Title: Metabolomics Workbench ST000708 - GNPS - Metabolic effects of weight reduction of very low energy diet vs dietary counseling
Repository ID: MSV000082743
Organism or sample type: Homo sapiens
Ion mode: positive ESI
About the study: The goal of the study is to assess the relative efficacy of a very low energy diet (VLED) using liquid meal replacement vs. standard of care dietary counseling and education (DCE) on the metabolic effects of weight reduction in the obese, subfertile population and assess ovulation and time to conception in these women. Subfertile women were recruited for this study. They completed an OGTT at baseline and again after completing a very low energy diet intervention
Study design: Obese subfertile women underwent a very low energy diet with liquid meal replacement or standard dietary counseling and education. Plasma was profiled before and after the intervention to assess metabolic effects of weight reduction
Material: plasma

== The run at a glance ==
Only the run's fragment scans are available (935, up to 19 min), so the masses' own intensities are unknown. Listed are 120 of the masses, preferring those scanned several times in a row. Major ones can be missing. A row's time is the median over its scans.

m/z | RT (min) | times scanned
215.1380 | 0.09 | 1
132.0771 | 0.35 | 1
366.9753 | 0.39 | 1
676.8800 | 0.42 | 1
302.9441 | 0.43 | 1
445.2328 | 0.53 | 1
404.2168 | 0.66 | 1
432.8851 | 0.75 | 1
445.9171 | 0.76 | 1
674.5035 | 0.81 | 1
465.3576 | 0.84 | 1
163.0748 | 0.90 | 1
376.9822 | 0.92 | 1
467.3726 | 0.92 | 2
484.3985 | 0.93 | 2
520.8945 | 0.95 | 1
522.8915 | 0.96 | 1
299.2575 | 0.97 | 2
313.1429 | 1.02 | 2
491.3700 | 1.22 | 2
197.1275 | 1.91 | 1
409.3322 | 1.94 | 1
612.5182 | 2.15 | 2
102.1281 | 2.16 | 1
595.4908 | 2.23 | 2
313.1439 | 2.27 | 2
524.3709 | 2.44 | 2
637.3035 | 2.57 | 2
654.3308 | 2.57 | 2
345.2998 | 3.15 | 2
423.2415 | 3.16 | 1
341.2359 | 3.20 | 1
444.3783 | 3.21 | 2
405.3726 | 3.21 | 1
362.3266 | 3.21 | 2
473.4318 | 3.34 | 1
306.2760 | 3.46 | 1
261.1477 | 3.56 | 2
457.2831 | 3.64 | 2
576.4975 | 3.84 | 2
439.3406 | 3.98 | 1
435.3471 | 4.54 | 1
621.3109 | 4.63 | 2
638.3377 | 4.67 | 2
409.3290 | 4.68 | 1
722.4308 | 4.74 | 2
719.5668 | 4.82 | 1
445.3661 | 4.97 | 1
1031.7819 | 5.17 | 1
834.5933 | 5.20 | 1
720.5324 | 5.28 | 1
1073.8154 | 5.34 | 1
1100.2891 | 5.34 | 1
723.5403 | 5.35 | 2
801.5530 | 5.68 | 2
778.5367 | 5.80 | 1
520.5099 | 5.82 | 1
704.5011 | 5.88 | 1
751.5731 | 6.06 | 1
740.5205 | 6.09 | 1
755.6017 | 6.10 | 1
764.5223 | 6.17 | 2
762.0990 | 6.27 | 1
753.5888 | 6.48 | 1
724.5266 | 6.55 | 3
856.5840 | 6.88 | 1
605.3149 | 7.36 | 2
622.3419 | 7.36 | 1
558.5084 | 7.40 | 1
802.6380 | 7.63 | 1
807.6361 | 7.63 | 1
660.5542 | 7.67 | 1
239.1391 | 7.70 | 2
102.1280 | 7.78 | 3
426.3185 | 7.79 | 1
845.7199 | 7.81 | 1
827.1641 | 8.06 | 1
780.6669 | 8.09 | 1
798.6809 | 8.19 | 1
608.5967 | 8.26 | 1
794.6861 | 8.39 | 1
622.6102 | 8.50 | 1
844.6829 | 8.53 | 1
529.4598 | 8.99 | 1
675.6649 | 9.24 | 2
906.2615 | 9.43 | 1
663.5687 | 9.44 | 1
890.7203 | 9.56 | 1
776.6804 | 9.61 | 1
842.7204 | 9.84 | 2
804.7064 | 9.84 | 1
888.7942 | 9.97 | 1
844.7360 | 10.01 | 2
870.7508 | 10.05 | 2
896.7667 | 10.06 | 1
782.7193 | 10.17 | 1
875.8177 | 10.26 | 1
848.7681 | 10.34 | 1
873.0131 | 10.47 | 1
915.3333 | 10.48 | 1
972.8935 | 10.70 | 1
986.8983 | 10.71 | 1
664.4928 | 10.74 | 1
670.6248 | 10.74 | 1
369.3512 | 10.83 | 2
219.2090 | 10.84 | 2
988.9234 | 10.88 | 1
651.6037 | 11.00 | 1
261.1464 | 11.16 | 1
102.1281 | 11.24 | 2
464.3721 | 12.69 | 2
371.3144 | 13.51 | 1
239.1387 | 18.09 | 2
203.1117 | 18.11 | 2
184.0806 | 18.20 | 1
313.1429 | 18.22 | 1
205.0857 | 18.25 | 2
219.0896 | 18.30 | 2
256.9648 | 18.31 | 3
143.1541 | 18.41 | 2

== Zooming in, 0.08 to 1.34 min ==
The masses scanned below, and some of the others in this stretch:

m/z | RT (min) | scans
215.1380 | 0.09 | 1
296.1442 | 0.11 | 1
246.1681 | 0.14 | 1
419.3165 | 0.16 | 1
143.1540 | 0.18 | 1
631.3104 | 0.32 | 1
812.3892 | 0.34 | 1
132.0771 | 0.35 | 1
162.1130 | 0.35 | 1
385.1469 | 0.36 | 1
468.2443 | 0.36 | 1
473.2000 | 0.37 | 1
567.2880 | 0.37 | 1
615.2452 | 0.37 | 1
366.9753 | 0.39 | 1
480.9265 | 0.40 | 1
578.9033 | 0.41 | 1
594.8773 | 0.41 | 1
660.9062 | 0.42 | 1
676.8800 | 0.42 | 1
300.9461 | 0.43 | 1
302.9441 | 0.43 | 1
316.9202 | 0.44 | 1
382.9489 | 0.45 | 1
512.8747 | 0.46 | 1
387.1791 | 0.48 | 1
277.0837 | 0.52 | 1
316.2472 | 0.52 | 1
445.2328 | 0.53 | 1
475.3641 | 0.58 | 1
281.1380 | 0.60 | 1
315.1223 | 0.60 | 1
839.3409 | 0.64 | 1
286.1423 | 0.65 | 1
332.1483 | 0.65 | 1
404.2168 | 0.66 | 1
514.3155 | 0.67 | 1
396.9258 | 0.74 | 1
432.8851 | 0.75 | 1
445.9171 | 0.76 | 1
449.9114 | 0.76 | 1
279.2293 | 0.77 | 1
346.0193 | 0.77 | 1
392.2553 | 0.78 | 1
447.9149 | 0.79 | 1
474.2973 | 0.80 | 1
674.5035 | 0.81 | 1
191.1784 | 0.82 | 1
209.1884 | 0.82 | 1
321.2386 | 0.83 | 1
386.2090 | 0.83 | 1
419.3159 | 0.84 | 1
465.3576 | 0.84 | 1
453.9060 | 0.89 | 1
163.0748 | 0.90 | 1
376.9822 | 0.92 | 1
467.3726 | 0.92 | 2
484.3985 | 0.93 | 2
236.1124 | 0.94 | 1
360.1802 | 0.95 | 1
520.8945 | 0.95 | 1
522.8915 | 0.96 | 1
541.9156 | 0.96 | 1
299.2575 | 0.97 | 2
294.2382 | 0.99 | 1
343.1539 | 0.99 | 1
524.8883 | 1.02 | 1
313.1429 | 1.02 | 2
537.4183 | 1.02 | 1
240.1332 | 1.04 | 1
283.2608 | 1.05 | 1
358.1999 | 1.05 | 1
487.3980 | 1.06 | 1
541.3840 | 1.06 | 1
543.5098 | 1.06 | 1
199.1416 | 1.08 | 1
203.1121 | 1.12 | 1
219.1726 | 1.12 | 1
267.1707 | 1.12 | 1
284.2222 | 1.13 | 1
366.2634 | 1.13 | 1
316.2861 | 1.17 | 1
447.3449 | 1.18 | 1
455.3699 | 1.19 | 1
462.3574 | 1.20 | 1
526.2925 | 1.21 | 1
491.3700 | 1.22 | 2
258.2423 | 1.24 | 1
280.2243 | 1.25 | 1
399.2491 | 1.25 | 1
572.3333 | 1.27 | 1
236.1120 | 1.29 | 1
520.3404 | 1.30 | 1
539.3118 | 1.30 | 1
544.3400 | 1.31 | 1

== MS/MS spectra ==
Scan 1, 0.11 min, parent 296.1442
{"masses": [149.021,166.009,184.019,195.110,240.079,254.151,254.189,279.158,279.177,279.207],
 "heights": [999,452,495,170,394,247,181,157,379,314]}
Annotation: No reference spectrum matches. No formula scored well.

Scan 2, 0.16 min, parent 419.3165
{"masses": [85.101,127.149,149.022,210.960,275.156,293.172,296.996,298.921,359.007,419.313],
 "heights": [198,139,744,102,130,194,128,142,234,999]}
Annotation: Tentative composition C26H43O4+.

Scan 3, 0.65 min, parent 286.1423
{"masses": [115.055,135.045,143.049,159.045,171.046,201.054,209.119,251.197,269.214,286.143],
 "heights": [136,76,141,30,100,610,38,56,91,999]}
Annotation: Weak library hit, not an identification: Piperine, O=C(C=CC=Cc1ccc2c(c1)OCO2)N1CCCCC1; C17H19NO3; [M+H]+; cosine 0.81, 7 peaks. Ranked ion formulas (unconfirmed): C17H20NO3+ 0.80. Top candidate: [M+H]+ of C17H19NO3. If C17H20NO3+: assigned product ions: 201.054 C12H9O3+, 159.045 C10H7O2+, 143.049 C10H7O+, 135.045 C8H7O2+.

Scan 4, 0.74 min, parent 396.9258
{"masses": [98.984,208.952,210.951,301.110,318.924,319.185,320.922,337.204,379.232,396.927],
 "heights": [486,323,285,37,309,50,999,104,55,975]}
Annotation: Likely inorganic or metal-containing ion. Confidence 0.80.

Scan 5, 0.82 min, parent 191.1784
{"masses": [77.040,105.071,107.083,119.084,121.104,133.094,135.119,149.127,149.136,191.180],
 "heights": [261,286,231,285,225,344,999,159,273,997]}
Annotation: Ion formula C14H23+; adduct and structure open. This scan alone may not settle the call. Much of the strong signal is not assigned to this ion.

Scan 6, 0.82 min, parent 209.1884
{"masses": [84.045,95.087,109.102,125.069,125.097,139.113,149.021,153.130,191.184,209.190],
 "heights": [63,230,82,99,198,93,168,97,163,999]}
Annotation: Ion formula C14H25O+; adduct and structure open. This scan alone may not settle the call.

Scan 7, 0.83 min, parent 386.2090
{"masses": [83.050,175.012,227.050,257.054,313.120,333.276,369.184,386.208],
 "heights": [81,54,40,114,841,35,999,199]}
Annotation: Tentative composition C19H33NO5P+. Confidence 0.57.
Annotated peaks: 313.120 = C15H22O5P+; 369.184 = C19H30O5P+; 386.208 = precursor

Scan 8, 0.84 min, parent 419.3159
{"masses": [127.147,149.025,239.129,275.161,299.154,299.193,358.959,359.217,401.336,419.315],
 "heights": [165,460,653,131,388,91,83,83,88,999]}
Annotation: Tentative composition C26H43O4+. This scan alone may not settle the call.

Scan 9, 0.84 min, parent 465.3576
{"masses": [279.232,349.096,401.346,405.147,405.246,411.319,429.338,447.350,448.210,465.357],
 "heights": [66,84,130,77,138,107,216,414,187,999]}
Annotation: Tentative composition C28H49O5+.

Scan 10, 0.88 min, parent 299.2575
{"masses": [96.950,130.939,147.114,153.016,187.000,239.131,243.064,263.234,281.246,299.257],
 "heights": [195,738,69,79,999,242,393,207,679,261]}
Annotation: Ion formula C18H35O3+; adduct and structure open. This scan alone may not settle the call. Much of the strong signal is not assigned to this ion.

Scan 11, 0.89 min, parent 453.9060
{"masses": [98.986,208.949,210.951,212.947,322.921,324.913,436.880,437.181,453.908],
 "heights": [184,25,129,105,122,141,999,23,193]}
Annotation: Likely inorganic or metal-containing ion. Confidence 0.80.

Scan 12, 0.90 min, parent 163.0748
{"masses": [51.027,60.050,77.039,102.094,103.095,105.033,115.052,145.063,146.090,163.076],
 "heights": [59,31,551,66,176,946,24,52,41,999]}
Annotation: Likely formula C10H10O2 ([M+H]+, ion C10H11O2+). This scan alone may not settle the call. Confidence 0.76.
Annotated peaks: 77.039 = C6H5+; 105.033 = C7H5O+; 163.076 = precursor
Ranked candidates for C10H10O2 [M+H]+: [6-(2-methoxyethenyl)cyclohexa-2,4-dien-1-ylidene]methanone, COC=CC1C=CC=CC1=C=O (0.11); 1-(7-methoxycyclohepta-1,3,4,6-tetraen-1-yl)ethanone, COC1=CC=C=CC=C1C(C)=O (0.10); Benzoylacetone, CC(=O)CC(=O)c1ccccc1 (0.08); cyclopropyl benzoate, O=C(OC1CC1)c1ccccc1 (0.03); something else (0.68)

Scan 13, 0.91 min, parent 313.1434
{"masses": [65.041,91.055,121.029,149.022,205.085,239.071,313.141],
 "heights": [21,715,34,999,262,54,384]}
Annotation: Likely Benzyl butyl phthalate, CCCCOC(=O)c1ccccc1C(=O)OCc1ccccc1 or a close isomer (C19H20O4, [M+H]+). Confidence 0.81.
Annotated peaks: 91.055 = C7H7+; 149.022 = C8H5O3+; 205.085 = C12H13O3+; 239.071 = C15H11O3+; 313.141 = precursor
Ranked candidates for C19H20O4 [M+H]+: Benzyl butyl phthalate, CCCCOC(=O)c1ccccc1C(=O)OCc1ccccc1 (0.45); something else (0.55)

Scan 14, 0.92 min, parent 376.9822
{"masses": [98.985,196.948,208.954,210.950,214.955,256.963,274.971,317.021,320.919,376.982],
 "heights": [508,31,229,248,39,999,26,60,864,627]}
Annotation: Likely inorganic or metal-containing ion. Confidence 0.80.

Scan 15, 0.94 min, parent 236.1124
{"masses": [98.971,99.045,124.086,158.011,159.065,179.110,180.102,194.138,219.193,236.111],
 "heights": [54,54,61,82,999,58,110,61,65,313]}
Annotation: Tentatively triacetin, CC(=O)OCC(COC(C)=O)OC(C)=O (C9H14O6, [M+NH4]+). This scan alone may not settle the call. Confidence 0.58.
Annotated peaks: 159.065 = C7H11O4+; 236.111 = precursor
Ranked candidates for C9H14O6 [M+NH4]+: triacetin, CC(=O)OCC(COC(C)=O)OC(C)=O (0.58); 1,1-diacetyloxypropan-2-yl acetate, CC(=O)OC(C)C(OC(C)=O)OC(C)=O (0.09); 3,3-diacetyloxypropyl acetate, CC(=O)OCCC(OC(C)=O)OC(C)=O (0.03); something else (0.30)

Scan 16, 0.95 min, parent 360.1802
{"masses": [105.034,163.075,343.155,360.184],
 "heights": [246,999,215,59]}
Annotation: [M+NH4]+ of C20H22O5; a weak lead is Di(propylene glycol) dibenzoate, CC(COCC(C)OC(=O)c1ccccc1)OC(=O)c1ccccc1 or something close to it. Confidence 0.58.
Annotated peaks: 105.034 = C7H5O+; 163.075 = C10H11O2+; 343.155 = C20H23O5+; 360.184 = precursor
Ranked candidates for C20H22O5 [M+NH4]+: Di(propylene glycol) dibenzoate, CC(COCC(C)OC(=O)c1ccccc1)OC(=O)c1ccccc1 (0.40); 3-(3-benzoyloxypropoxy)propyl benzoate, O=C(OCCCOCCCOC(=O)c1ccccc1)c1ccccc1 (0.08); 2-(2-benzoyloxypropoxy)propyl benzoate, CC(COC(=O)c1ccccc1)OCC(C)OC(=O)c1ccccc1 (0.04); 2-(1-benzoyloxypropan-2-yloxy)propyl benzoate, CC(COC(=O)c1ccccc1)OC(C)COC(=O)c1ccccc1 (0.03); something else (0.45)

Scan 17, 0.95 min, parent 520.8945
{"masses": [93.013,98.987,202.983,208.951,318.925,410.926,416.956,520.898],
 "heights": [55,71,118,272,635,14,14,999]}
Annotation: Likely inorganic or metal-containing ion. Confidence 0.80.

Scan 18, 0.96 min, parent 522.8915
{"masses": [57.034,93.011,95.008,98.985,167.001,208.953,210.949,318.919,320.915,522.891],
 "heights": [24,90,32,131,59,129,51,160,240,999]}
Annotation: Likely inorganic or metal-containing ion. Confidence 0.80.

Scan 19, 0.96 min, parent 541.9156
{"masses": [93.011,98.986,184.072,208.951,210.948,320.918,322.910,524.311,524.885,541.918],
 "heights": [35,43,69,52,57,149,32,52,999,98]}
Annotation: Likely inorganic or metal-containing ion. Confidence 0.80.

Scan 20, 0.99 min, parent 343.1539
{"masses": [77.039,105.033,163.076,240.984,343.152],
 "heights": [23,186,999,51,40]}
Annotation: Appears at about the same time as scan 16, and the two masses fit one molecule, C20H22O5, as [M+NH4]+ there and [M+H]+ here. Tentatively Di(propylene glycol) dibenzoate, CC(COCC(C)OC(=O)c1ccccc1)OC(=O)c1ccccc1 (C20H22O5, [M+H]+). Confidence 0.68.
Annotated peaks: 105.033 = C7H5O+; 163.076 = C10H11O2+; 343.152 = precursor
Ranked candidates for C20H22O5 [M+H]+: Di(propylene glycol) dibenzoate, CC(COCC(C)OC(=O)c1ccccc1)OC(=O)c1ccccc1 (0.68); 2-(2-benzoyloxypropoxy)propyl benzoate, CC(COC(=O)c1ccccc1)OCC(C)OC(=O)c1ccccc1 (0.09); 3-(3-benzoyloxypropoxy)propyl benzoate, O=C(OCCCOCCCOC(=O)c1ccccc1)c1ccccc1 (0.08); 2-(1-benzoyloxypropan-2-yloxy)propyl benzoate, CC(COC(=O)c1ccccc1)OC(C)COC(=O)c1ccccc1 (0.08); something else (0.07)

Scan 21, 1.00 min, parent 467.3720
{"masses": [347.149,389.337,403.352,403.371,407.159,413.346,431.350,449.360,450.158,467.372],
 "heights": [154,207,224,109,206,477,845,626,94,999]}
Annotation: Tentative composition C28H51O5+. This scan alone may not settle the call.

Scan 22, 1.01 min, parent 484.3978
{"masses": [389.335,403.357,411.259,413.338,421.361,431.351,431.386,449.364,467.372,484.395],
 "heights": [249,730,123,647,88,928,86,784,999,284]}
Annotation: Tentative composition C28H54NO5+. Confidence 0.69.
Annotated peaks: 403.357 = C27H47O2+; 431.351 = C28H47O3+; 449.364 = C28H49O4+; 467.372 = C28H51O5+; 484.395 = precursor

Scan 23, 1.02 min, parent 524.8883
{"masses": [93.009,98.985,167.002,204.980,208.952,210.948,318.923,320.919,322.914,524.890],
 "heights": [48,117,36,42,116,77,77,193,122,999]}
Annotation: Likely inorganic or metal-containing ion. Confidence 0.80.

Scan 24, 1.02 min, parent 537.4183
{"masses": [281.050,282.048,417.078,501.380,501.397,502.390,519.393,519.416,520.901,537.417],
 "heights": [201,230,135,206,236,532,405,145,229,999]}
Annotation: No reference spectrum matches. No formula scored well. Neutral losses: 2 H2O to 501.397.

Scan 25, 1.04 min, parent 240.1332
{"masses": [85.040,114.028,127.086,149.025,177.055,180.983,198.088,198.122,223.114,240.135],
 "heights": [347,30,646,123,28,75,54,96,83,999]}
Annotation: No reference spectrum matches. Ranked ion formulas (unconfirmed): C11H18N3O3+ 0.19. Small ions: 85.040 C3H5N2O+.

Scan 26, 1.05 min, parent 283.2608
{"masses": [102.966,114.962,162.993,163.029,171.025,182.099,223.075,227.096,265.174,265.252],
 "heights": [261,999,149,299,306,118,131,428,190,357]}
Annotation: Tentative composition C18H35O2+. This scan alone may not settle the call.

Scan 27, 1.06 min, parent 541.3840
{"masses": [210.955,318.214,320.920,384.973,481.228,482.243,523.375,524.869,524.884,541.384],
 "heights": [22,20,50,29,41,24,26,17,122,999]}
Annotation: Tentative composition C32H54NaO5+. Another ion of the same compound would help confirm this.

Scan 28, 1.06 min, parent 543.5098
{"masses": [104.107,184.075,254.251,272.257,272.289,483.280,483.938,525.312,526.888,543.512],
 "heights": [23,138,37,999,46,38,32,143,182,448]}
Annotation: Tentative composition C32H67N2O4+. This scan alone may not settle the call. Confidence 0.79.
Annotated peaks: 272.257 = C16H34NO2+; 543.512 = precursor

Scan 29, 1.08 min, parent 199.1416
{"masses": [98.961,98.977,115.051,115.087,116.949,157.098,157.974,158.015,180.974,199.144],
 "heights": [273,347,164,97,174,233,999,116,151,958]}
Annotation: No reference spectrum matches. No formula scored well.

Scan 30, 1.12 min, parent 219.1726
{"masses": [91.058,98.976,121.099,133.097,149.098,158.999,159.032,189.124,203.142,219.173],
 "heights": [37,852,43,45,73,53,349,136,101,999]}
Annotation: Tentative composition C15H23O+. This spectrum alone may not be enough to confirm it. Much of the strong signal is not assigned to this ion.

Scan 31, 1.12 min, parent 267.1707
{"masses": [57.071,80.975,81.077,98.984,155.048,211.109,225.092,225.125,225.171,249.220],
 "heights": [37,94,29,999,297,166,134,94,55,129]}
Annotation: Tentatively Tributyl phosphate, CCCCOP(=O)(OCCCC)OCCCC (C12H27O4P, [M+H]+). This scan alone may not settle the call. Confidence 0.60.
Annotated peaks: 98.984 = H4O4P+; 211.109 = C8H20O4P+; 225.125 = C9H22O4P+
Ranked candidates for C12H27O4P [M+H]+: Tributyl phosphate, CCCCOP(=O)(OCCCC)OCCCC (0.60); Triisobutyl phosphate, CC(C)COP(=O)(OCC(C)C)OCC(C)C (0.05); butyl bis(2-methylpropyl) phosphate, CCCCOP(=O)(OCC(C)C)OCC(C)C (0.03); dibutyl tert-butyl phosphate, CCCCOP(=O)(OCCCC)OC(C)(C)C (0.03); something else (0.29)

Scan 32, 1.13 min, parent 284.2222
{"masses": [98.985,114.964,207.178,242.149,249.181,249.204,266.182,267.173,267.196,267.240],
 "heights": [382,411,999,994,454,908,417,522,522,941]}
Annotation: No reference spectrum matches. No formula scored well. Neutral losses: NH3 to 267.196.

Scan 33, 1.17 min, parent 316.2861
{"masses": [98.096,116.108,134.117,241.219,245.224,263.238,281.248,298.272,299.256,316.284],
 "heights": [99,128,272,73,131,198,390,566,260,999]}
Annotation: Tentative composition C18H38NO3+. This scan alone may not settle the call. Confidence 0.81.
Annotated peaks: 263.238 = C18H31O+; 281.248 = C18H33O2+; 298.272 = C18H36NO2+; 299.256 = C18H35O3+; 316.284 = precursor

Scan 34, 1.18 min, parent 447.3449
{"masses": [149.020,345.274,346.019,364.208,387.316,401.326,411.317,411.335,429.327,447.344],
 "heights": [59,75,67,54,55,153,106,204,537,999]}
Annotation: Tentative composition C28H47O4+.

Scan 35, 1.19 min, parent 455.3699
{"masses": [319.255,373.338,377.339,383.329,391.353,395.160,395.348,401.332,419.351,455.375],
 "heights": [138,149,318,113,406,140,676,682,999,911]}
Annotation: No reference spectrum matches. No formula scored well. Neutral losses: 2 H2O to 419.351, C2H4O2 to 395.348, CH2O2 + H2O to 391.353.

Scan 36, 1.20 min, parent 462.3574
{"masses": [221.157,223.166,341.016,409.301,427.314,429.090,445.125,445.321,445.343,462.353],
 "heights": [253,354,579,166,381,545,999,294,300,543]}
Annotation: Likely siloxane background ion. Confidence 0.95.

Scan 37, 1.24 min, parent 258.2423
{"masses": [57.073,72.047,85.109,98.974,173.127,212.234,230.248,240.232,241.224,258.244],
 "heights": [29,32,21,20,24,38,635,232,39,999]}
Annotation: Tentative composition C15H32NO2+. Confidence 0.79.
Annotated peaks: 230.248 = C14H32NO+; 240.232 = C15H30NO+; 258.244 = precursor

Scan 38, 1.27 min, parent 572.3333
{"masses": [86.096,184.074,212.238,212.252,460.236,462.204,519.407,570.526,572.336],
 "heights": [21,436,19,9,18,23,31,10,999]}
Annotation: Tentative composition C29H51NO8P+.
Annotated peaks: 86.096 = C5H12N+; 184.074 = C5H15NO4P+; 212.238 = C14H30N+; 572.336 = precursor

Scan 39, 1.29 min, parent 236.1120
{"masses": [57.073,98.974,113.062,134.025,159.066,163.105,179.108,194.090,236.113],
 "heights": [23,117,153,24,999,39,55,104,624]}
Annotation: Likely triacetin, CC(=O)OCC(COC(C)=O)OC(C)=O or a close isomer (C9H14O6, [M+NH4]+). Confidence 0.78.
Annotated peaks: 159.066 = C7H11O4+; 236.113 = precursor
Ranked candidates for C9H14O6 [M+NH4]+: triacetin, CC(=O)OCC(COC(C)=O)OC(C)=O (0.39); something else (0.61)

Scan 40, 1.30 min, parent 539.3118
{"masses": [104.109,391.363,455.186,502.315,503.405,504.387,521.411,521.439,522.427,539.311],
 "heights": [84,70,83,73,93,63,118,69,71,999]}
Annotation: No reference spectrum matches. No formula scored well.

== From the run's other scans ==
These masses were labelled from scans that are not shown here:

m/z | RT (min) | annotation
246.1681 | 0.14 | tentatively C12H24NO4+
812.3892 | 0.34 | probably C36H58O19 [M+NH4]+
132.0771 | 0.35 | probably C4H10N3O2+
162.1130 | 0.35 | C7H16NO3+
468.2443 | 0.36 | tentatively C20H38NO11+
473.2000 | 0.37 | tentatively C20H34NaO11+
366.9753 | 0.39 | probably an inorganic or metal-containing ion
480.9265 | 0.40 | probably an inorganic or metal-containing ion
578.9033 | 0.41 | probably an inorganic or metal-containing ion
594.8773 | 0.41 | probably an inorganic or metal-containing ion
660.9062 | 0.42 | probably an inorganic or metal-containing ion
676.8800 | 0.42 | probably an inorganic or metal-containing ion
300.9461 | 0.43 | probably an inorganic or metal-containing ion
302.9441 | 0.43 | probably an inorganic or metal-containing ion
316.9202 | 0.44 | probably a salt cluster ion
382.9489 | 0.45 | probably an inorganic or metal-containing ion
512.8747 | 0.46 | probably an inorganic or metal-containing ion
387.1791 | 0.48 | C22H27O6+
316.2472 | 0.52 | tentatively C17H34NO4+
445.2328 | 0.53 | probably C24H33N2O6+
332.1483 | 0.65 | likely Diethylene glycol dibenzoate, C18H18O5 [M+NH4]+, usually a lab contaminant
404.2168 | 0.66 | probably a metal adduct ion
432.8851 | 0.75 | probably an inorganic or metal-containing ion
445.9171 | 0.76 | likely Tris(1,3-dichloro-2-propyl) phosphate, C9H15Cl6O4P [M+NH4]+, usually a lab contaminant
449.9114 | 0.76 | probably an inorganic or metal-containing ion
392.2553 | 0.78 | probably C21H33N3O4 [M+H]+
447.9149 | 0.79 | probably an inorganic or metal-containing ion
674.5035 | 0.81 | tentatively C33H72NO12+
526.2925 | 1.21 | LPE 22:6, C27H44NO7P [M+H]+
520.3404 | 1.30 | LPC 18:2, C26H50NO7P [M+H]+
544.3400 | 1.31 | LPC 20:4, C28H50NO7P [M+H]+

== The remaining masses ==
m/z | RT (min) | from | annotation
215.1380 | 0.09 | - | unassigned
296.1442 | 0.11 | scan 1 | unassigned
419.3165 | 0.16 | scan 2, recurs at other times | tentatively C26H43O4+ (perhaps background, or a peak's tail)
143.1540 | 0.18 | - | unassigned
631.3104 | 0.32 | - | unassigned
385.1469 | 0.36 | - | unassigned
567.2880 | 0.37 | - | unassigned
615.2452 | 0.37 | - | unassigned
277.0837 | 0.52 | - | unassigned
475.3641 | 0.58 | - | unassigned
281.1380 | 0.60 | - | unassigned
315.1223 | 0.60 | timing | probably [M+H]+ of the molecule that gives 332.1483 (likely Diethylene glycol dibenzoate), usually a lab contaminant
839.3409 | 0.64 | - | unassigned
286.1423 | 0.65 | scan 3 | unassigned
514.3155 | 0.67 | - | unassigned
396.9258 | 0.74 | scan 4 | probably an inorganic or metal-containing ion
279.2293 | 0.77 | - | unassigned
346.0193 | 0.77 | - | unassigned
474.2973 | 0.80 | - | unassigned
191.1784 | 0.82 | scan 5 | probably C14H23+ (the spectrum may be mixed)
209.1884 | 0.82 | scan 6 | probably C14H25O+
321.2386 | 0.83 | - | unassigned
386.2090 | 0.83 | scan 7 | tentatively C19H33NO5P+
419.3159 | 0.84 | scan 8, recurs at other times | tentatively C26H43O4+ (perhaps background, or a peak's tail)
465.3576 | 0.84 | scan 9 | tentatively C28H49O5+
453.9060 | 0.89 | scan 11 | probably an inorganic or metal-containing ion
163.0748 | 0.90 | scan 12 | probably C10H10O2 [M+H]+
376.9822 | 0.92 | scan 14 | probably an inorganic or metal-containing ion
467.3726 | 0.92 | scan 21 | tentatively C28H51O5+
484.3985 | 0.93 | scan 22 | tentatively C28H54NO5+
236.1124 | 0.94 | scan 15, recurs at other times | tentatively triacetin, C9H14O6 [M+NH4]+ (perhaps background, or a peak's tail)
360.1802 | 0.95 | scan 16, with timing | probably [M+NH4]+ of the molecule that gives 343.1539 (tentatively Di(propylene glycol) dibenzoate), usually a lab contaminant
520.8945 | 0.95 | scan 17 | probably an inorganic or metal-containing ion
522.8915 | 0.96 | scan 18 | probably an inorganic or metal-containing ion
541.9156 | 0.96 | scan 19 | probably an inorganic or metal-containing ion
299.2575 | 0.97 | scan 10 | probably C18H35O3+ (the spectrum may be mixed)
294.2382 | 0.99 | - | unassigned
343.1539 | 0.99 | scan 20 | tentatively Di(propylene glycol) dibenzoate, C20H22O5 [M+H]+, usually a lab contaminant
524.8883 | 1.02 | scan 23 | probably an inorganic or metal-containing ion
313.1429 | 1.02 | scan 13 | likely Benzyl butyl phthalate or an isomer, C19H20O4 [M+H]+, usually a lab contaminant
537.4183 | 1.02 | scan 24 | unassigned
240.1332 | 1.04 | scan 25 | unassigned
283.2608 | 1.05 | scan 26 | tentatively C18H35O2+
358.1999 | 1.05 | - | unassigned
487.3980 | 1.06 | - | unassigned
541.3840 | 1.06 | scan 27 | tentatively C32H54NaO5+
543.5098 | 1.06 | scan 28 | tentatively C32H67N2O4+
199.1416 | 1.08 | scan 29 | unassigned
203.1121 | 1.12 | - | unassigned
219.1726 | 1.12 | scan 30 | tentatively C15H23O+ (the spectrum may be mixed)
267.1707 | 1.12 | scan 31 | tentatively Tributyl phosphate, C12H27O4P [M+H]+, usually a lab contaminant
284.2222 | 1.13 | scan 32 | unassigned
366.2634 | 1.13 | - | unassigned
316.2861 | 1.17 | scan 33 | tentatively C18H38NO3+
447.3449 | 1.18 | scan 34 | tentatively C28H47O4+
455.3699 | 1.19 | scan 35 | unassigned
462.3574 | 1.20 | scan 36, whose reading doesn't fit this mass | unassigned
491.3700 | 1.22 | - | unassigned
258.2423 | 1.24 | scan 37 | tentatively C15H32NO2+
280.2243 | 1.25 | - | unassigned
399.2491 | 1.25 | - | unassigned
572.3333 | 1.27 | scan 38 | tentatively C29H51NO8P+
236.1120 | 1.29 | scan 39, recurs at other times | likely triacetin or an isomer, C9H14O6 [M+NH4]+ (perhaps background, or a peak's tail)
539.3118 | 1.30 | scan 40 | unassigned

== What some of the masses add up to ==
- At 0.65 min, 2 masses probably come from one molecule, likely Diethylene glycol dibenzoate (C18H18O5), usually a lab contaminant: 332.1483 [M+NH4]+ and 315.1223 [M+H]+.
- At 0.99 min, 2 masses probably come from one molecule, tentatively Di(propylene glycol) dibenzoate (C20H22O5), usually a lab contaminant: 343.1539 [M+H]+ and 360.1802 [M+NH4]+.